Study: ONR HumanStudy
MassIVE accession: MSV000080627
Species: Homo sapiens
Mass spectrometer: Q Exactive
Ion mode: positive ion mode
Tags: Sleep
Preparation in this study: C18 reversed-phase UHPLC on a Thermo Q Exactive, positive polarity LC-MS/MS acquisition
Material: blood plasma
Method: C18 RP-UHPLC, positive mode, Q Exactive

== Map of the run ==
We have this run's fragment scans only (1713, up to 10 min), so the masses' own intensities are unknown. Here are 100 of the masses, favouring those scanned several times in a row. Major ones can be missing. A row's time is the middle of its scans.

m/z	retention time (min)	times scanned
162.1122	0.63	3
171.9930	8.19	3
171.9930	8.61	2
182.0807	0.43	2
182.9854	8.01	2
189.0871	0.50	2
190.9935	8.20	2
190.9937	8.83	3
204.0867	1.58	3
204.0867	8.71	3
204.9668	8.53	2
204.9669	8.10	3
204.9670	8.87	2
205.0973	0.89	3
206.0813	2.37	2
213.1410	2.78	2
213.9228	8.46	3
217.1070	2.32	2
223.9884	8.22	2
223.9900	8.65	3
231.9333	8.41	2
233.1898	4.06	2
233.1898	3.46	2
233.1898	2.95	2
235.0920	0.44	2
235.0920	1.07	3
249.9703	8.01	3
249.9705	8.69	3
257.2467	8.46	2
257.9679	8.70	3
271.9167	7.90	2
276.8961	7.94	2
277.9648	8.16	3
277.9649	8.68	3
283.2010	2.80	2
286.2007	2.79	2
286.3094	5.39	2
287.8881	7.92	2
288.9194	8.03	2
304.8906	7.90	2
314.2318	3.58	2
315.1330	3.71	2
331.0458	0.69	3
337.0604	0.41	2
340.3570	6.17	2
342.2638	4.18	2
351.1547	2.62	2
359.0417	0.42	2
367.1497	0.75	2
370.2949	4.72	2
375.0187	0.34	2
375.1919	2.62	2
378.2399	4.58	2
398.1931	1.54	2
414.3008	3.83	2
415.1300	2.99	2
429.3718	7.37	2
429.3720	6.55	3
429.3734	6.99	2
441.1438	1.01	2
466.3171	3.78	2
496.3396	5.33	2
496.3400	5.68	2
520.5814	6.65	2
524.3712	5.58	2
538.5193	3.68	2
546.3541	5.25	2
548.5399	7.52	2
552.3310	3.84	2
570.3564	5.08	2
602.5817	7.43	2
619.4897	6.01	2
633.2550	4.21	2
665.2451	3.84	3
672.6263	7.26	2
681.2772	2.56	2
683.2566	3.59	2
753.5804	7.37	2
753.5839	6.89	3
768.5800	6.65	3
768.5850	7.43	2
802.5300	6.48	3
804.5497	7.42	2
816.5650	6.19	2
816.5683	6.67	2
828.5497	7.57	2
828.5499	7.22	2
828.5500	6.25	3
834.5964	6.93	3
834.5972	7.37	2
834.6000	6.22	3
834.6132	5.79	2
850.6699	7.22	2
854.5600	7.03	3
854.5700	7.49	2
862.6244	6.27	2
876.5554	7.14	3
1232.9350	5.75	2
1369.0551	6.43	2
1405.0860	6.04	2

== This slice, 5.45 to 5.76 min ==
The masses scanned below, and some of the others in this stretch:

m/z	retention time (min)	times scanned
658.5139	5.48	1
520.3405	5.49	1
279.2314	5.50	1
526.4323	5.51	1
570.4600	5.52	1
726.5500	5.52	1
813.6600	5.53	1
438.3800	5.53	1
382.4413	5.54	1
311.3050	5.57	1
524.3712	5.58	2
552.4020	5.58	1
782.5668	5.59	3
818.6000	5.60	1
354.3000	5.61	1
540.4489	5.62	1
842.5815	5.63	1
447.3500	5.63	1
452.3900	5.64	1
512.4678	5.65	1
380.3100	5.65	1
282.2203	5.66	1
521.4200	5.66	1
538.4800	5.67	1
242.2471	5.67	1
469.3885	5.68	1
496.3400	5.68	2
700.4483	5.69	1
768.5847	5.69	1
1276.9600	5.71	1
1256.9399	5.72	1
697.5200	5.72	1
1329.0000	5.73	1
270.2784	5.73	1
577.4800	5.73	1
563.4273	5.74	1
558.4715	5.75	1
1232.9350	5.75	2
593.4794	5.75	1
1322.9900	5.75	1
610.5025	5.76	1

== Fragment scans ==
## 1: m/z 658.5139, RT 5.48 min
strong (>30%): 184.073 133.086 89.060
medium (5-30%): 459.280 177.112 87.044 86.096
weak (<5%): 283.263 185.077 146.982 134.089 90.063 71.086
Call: By mass alone: 133.086 C6H13O3+, 89.060 C4H9O2+, 87.044 C4H7O2+, 86.096 C5H12N+. No confident formula. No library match.

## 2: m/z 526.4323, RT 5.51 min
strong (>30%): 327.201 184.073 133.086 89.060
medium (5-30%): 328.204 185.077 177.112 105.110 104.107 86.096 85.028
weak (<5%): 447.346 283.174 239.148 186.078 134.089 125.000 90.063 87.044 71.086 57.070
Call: By mass alone: 133.086 C6H13O3+, 104.107 C5H14NO+, 89.060 C4H9O2+, 86.096 C5H12N+, 85.028 C4H5O2+. No confident formula. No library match.

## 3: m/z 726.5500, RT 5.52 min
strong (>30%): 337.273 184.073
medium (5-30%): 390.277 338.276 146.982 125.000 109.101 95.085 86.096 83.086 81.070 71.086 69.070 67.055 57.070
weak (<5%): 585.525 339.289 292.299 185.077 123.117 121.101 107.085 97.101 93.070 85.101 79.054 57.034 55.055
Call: By mass alone: 109.101 C8H13+, 95.085 C7H11+, 86.096 C5H12N+, 83.086 C6H11+, 81.070 C6H9+, 71.086 C5H11+, 69.070 C5H9+, 67.055 C5H7+, 57.070 C4H9+. No confident formula. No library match.

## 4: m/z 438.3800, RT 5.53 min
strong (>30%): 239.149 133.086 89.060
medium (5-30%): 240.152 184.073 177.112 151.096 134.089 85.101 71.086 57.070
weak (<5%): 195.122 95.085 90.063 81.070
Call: Likely formula C23H48O6 ([M+NH4]+, ion C23H52NO6+). Likely class: Organooxygen compounds.
Peak assignments:
  239.149 C10H23O6+ (loss of C13H29N)
  195.122 C8H19O5+
  151.096 C6H15O4+
  95.085 C7H11+
  85.101 C6H13+
  71.086 C5H11+
  57.070 C4H9+
Candidates for C23H48O6 [M+NH4]+, with the chance of each:
  13% 2-[2-[2-[2-(2-tridecoxyethoxy)ethoxy]ethoxy]ethoxy]ethanol, CCCCCCCCCCCCCOCCOCCOCCOCCOCCO
  8% CCCCCCCCCCCC(C)OCCOCCOCCOCCOCCO (in silico)
  3% CCCCCCCC(CCCCC)OCCOCCOCCOCCOCCO
  76% something else

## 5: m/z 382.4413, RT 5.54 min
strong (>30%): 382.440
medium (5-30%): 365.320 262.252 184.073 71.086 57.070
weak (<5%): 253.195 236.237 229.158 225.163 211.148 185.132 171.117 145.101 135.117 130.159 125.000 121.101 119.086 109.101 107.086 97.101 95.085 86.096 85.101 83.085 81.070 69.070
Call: By mass alone: 171.117 C13H15+, 145.101 C11H13+, 135.117 C10H15+, 130.159 C8H20N+, 121.101 C9H13+, 119.086 C9H11+, 109.101 C8H13+, 107.086 C8H11+, 97.101 C7H13+, 95.085 C7H11+, 86.096 C5H12N+, 85.101 C6H13+, 83.085 C6H11+, 81.070 C6H9+, 71.086 C5H11+, 69.070 C5H9+, 57.070 C4H9+. No confident formula. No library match.

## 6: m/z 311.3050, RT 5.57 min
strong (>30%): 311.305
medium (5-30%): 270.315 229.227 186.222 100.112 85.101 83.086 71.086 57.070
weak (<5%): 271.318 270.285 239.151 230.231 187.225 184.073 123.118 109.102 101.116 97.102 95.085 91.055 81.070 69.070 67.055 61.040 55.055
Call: [M+H]+ of C19H38N2O; probably 1-cyclohexyl-3-dodecylurea, CCCCCCCCCCCCNC(=O)NC1CCCCC1 or a near isomer.
Peak assignments:
  311.305 C19H39N2O+ precursor
  229.227 C13H29N2O+ (loss of C6H10)
  186.222 C12H28N+ (loss of C7H11NO)
  100.112 C6H14N+
  95.085 C7H11+
  91.055 C7H7+
  85.101 C6H13+
  83.086 C6H11+
  81.070 C6H9+
  71.086 C5H11+
  69.070 C5H9+
  67.055 C5H7+
  57.070 C4H9+
  55.055 C4H7+

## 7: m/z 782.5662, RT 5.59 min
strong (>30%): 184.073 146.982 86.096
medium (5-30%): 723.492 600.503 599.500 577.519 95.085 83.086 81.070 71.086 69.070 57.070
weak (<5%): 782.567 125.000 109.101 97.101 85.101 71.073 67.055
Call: Likely formula C42H82NO8P ([M+Na]+, ion C42H82NNaO8P+). Likely class: Glycerophospholipids.
Peak assignments:
  782.567 C42H82NNaO8P+ precursor
  723.492 C39H73NaO8P+ (loss of C3H9N)
  146.982 C2H5NaO4P+
  109.101 C8H13+
  95.085 C7H11+
  86.096 C5H12N+
  83.086 C6H11+
  81.070 C6H9+
  71.086 C5H11+
  69.070 C5H9+
  57.070 C4H9+

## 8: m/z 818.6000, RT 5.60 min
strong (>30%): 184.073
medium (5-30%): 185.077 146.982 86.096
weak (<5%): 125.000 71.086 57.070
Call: Likely formula C48H84NO7P ([M+H]+, ion C48H85NO7P+). Likely class: Glycerophospholipids.
Peak assignments:
  184.073 C5H15NO4P+
  125.000 C2H6O4P+
  86.096 C5H12N+
  57.070 C4H9+

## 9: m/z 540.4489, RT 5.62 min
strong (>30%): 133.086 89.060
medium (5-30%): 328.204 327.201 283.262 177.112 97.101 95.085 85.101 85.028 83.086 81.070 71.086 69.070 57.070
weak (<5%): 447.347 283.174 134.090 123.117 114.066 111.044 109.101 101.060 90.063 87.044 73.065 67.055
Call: Tentatively CCCCCCCCCCCCCCOCCOCCOCCOCCOCCOCCOCCO or a related isomer (C28H58O8, [M+NH4]+).
Peak assignments:
  327.201 C14H31O8+
  283.262 C18H35O2+
  97.101 C7H13+
  95.085 C7H11+
  85.101 C6H13+
  85.028 C4H5O2+
  83.086 C6H11+
  81.070 C6H9+
  71.086 C5H11+
  69.070 C5H9+
  57.070 C4H9+

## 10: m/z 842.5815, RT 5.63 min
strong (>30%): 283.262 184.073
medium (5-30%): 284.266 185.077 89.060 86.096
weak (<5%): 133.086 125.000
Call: By mass alone: 89.060 C4H9O2+, 86.096 C5H12N+. No confident formula. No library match.

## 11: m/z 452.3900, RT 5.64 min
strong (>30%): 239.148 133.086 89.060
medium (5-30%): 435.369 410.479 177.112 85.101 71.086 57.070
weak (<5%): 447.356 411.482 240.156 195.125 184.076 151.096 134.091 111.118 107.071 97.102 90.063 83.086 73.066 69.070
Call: By mass alone: 89.060 C4H9O2+, 85.101 C6H13+, 71.086 C5H11+, 57.070 C4H9+. No confident formula. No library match.

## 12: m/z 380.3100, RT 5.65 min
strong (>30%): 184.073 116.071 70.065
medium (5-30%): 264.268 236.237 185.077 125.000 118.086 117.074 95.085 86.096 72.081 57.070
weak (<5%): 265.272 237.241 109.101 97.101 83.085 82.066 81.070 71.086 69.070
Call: By mass alone: 118.086 C5H12NO2+, 116.071 C5H10NO2+, 95.085 C7H11+, 86.096 C5H12N+, 72.081 C4H10N+, 70.065 C4H8N+, 57.070 C4H9+. No confident formula. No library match.

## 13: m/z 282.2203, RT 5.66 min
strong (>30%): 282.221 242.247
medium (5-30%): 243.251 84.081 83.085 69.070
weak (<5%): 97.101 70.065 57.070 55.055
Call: By mass alone: 84.081 C5H10N+, 83.085 C6H11+, 69.070 C5H9+. No confident formula. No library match.

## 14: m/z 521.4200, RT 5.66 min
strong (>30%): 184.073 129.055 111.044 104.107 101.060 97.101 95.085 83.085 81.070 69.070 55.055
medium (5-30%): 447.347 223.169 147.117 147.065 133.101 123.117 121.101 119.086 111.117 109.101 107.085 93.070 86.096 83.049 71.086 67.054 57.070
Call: By mass alone: 147.117 C11H15+, 133.101 C10H13+, 123.117 C9H15+, 121.101 C9H13+, 119.086 C9H11+, 111.117 C8H15+, 109.101 C8H13+, 107.085 C8H11+, 104.107 C5H14NO+, 97.101 C7H13+, 95.085 C7H11+, 93.070 C7H9+, 86.096 C5H12N+, 83.085 C6H11+, 81.070 C6H9+, 71.086 C5H11+, 69.070 C5H9+, 67.054 C5H7+, 57.070 C4H9+, 55.055 C4H7+. No confident formula. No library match.

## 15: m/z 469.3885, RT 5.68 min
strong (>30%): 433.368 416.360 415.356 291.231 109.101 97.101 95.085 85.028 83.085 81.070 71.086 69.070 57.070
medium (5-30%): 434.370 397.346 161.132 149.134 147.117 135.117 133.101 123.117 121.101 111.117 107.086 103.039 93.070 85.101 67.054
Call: Precursor loses 2 H2O to 433.368, 3 H2O to 415.356. Candidate ion formulas, none certain: C28H53O5+ 0.57. The first would be C28H52O5 as [M+H]+. Assuming C28H53O5+: assigned product ions: 433.368 C28H49O3+, 415.356 C28H47O2+, 397.346 C28H45O+, 161.132 C12H17+, 147.117 C11H15+, 135.117 C10H15+, 133.101 C10H13+, 123.117 C9H15+, 121.101 C9H13+, 111.117 C8H15+, 109.101 C8H13+, 107.086 C8H11+, 103.039 C4H7O3+, 97.101 C7H13+, 95.085 C7H11+, 93.070 C7H9+, 85.101 C6H13+, 85.028 C4H5O2+, 83.085 C6H11+, 81.070 C6H9+, 71.086 C5H11+, 69.070 C5H9+, 67.054 C5H7+, 57.070 C4H9+. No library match.

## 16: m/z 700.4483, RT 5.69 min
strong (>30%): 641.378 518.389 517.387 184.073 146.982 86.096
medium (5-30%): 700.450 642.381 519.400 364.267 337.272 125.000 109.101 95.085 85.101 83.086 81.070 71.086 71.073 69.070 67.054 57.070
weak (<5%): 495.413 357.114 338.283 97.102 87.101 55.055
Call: Tentative composition C35H68NNaO9P+.
Peak assignments:
  700.450 C35H68NNaO9P+ precursor
  641.378 C32H59NaO9P+ (loss of C3H9N)
  519.400 C30H56NaO5+ (loss of C5H12NO4P)
  364.267 C18H38NO6+
  146.982 C2H5NaO4P+
  109.101 C8H13+
  95.085 C7H11+
  86.096 C5H12N+
  85.101 C6H13+
  83.086 C6H11+
  81.070 C6H9+
  71.086 C5H11+
  69.070 C5H9+
  67.054 C5H7+
  57.070 C4H9+

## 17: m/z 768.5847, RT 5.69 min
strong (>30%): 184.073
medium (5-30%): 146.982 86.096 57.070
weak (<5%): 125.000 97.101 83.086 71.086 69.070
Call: Tentative composition C44H83NO7P+. Likely class: Glycerophospholipids.
Peak assignments:
  184.073 C5H15NO4P+
  86.096 C5H12N+
  71.086 C5H11+
  69.070 C5H9+
  57.070 C4H9+

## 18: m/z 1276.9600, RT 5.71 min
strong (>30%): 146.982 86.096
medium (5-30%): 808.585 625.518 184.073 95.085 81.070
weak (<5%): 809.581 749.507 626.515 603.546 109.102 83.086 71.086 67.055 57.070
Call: By mass alone: 95.085 C7H11+, 86.096 C5H12N+, 81.070 C6H9+. No confident formula. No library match.

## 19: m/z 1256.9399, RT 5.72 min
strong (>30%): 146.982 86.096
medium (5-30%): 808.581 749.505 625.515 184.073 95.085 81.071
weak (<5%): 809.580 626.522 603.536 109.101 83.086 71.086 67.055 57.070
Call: By mass alone: 95.085 C7H11+, 86.096 C5H12N+, 81.071 C6H9+. No confident formula. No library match.

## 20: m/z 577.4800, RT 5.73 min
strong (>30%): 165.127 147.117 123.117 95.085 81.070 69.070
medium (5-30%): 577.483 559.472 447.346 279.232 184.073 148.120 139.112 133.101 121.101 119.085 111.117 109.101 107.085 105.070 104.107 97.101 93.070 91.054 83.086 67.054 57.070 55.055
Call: Tentatively the lipid FA 36:3;O4 (C36H66O6, [M+H-H2O]+). A better scan would help confirm this.
Peak assignments:
  577.483 C36H65O5+ precursor
  559.472 C36H63O4+ (loss of H2O)
  447.346 C28H47O4+ (loss of C8H18O)
  279.232 C18H31O2+
  165.127 C11H17O+
  147.117 C11H15+
  139.112 C9H15O+
  133.101 C10H13+
  123.117 C9H15+
  121.101 C9H13+
  119.085 C9H11+
  111.117 C8H15+
  109.101 C8H13+
  107.085 C8H11+
  105.070 C8H9+
  97.101 C7H13+
  95.085 C7H11+
  93.070 C7H9+
  91.054 C7H7+
  83.086 C6H11+
  81.070 C6H9+
  69.070 C5H9+
  67.054 C5H7+
  57.070 C4H9+
  55.055 C4H7+

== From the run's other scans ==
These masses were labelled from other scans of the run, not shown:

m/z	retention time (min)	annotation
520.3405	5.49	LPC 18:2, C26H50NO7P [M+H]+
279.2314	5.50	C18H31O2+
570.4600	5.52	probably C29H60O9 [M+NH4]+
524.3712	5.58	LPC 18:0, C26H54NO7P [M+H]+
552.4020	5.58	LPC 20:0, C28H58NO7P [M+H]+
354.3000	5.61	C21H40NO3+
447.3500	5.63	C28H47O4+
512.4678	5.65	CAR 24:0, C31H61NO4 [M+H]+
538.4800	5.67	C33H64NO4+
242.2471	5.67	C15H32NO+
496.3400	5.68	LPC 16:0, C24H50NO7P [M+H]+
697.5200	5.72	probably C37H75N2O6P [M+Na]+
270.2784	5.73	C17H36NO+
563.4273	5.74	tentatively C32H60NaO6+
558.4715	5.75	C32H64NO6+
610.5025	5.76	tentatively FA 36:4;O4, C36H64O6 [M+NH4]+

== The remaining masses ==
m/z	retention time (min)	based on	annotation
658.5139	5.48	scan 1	unlabelled
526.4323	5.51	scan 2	unlabelled
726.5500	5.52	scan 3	unlabelled
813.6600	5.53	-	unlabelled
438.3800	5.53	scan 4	probably C23H48O6 [M+NH4]+
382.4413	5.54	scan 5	unlabelled
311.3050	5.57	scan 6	likely 1-cyclohexyl-3-dodecylurea or an isomer, C19H38N2O [M+H]+, usually a lab contaminant
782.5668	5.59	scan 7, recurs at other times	probably C42H82NO8P [M+Na]+ (perhaps background, or a peak's tail)
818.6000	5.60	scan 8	probably C48H84NO7P [M+H]+
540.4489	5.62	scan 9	tentatively CCCCCCCCCCCCCCOCCOCCOCCOCCOCCOCCOCCO or an isomer, C28H58O8 [M+NH4]+, usually a lab contaminant
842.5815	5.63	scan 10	unlabelled
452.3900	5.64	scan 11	unlabelled
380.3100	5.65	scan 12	unlabelled
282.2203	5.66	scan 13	unlabelled
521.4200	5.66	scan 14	unlabelled
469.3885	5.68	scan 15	unlabelled
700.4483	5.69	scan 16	tentatively C35H68NNaO9P+
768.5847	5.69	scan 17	tentatively C44H83NO7P+
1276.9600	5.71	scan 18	unlabelled
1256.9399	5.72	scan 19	unlabelled
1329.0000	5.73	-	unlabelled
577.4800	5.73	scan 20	tentatively FA 36:3;O4, C36H66O6 [M+H-H2O]+
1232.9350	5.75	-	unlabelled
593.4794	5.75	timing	probably [M+H]+ of the molecule that gives 610.5025 (tentatively FA 36:4;O4)
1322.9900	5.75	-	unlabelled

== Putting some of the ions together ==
- At 5.76 min, 2 masses probably come from one molecule, tentatively FA 36:4;O4 (C36H64O6): 610.5025 [M+NH4]+ and 593.4794 [M+H]+.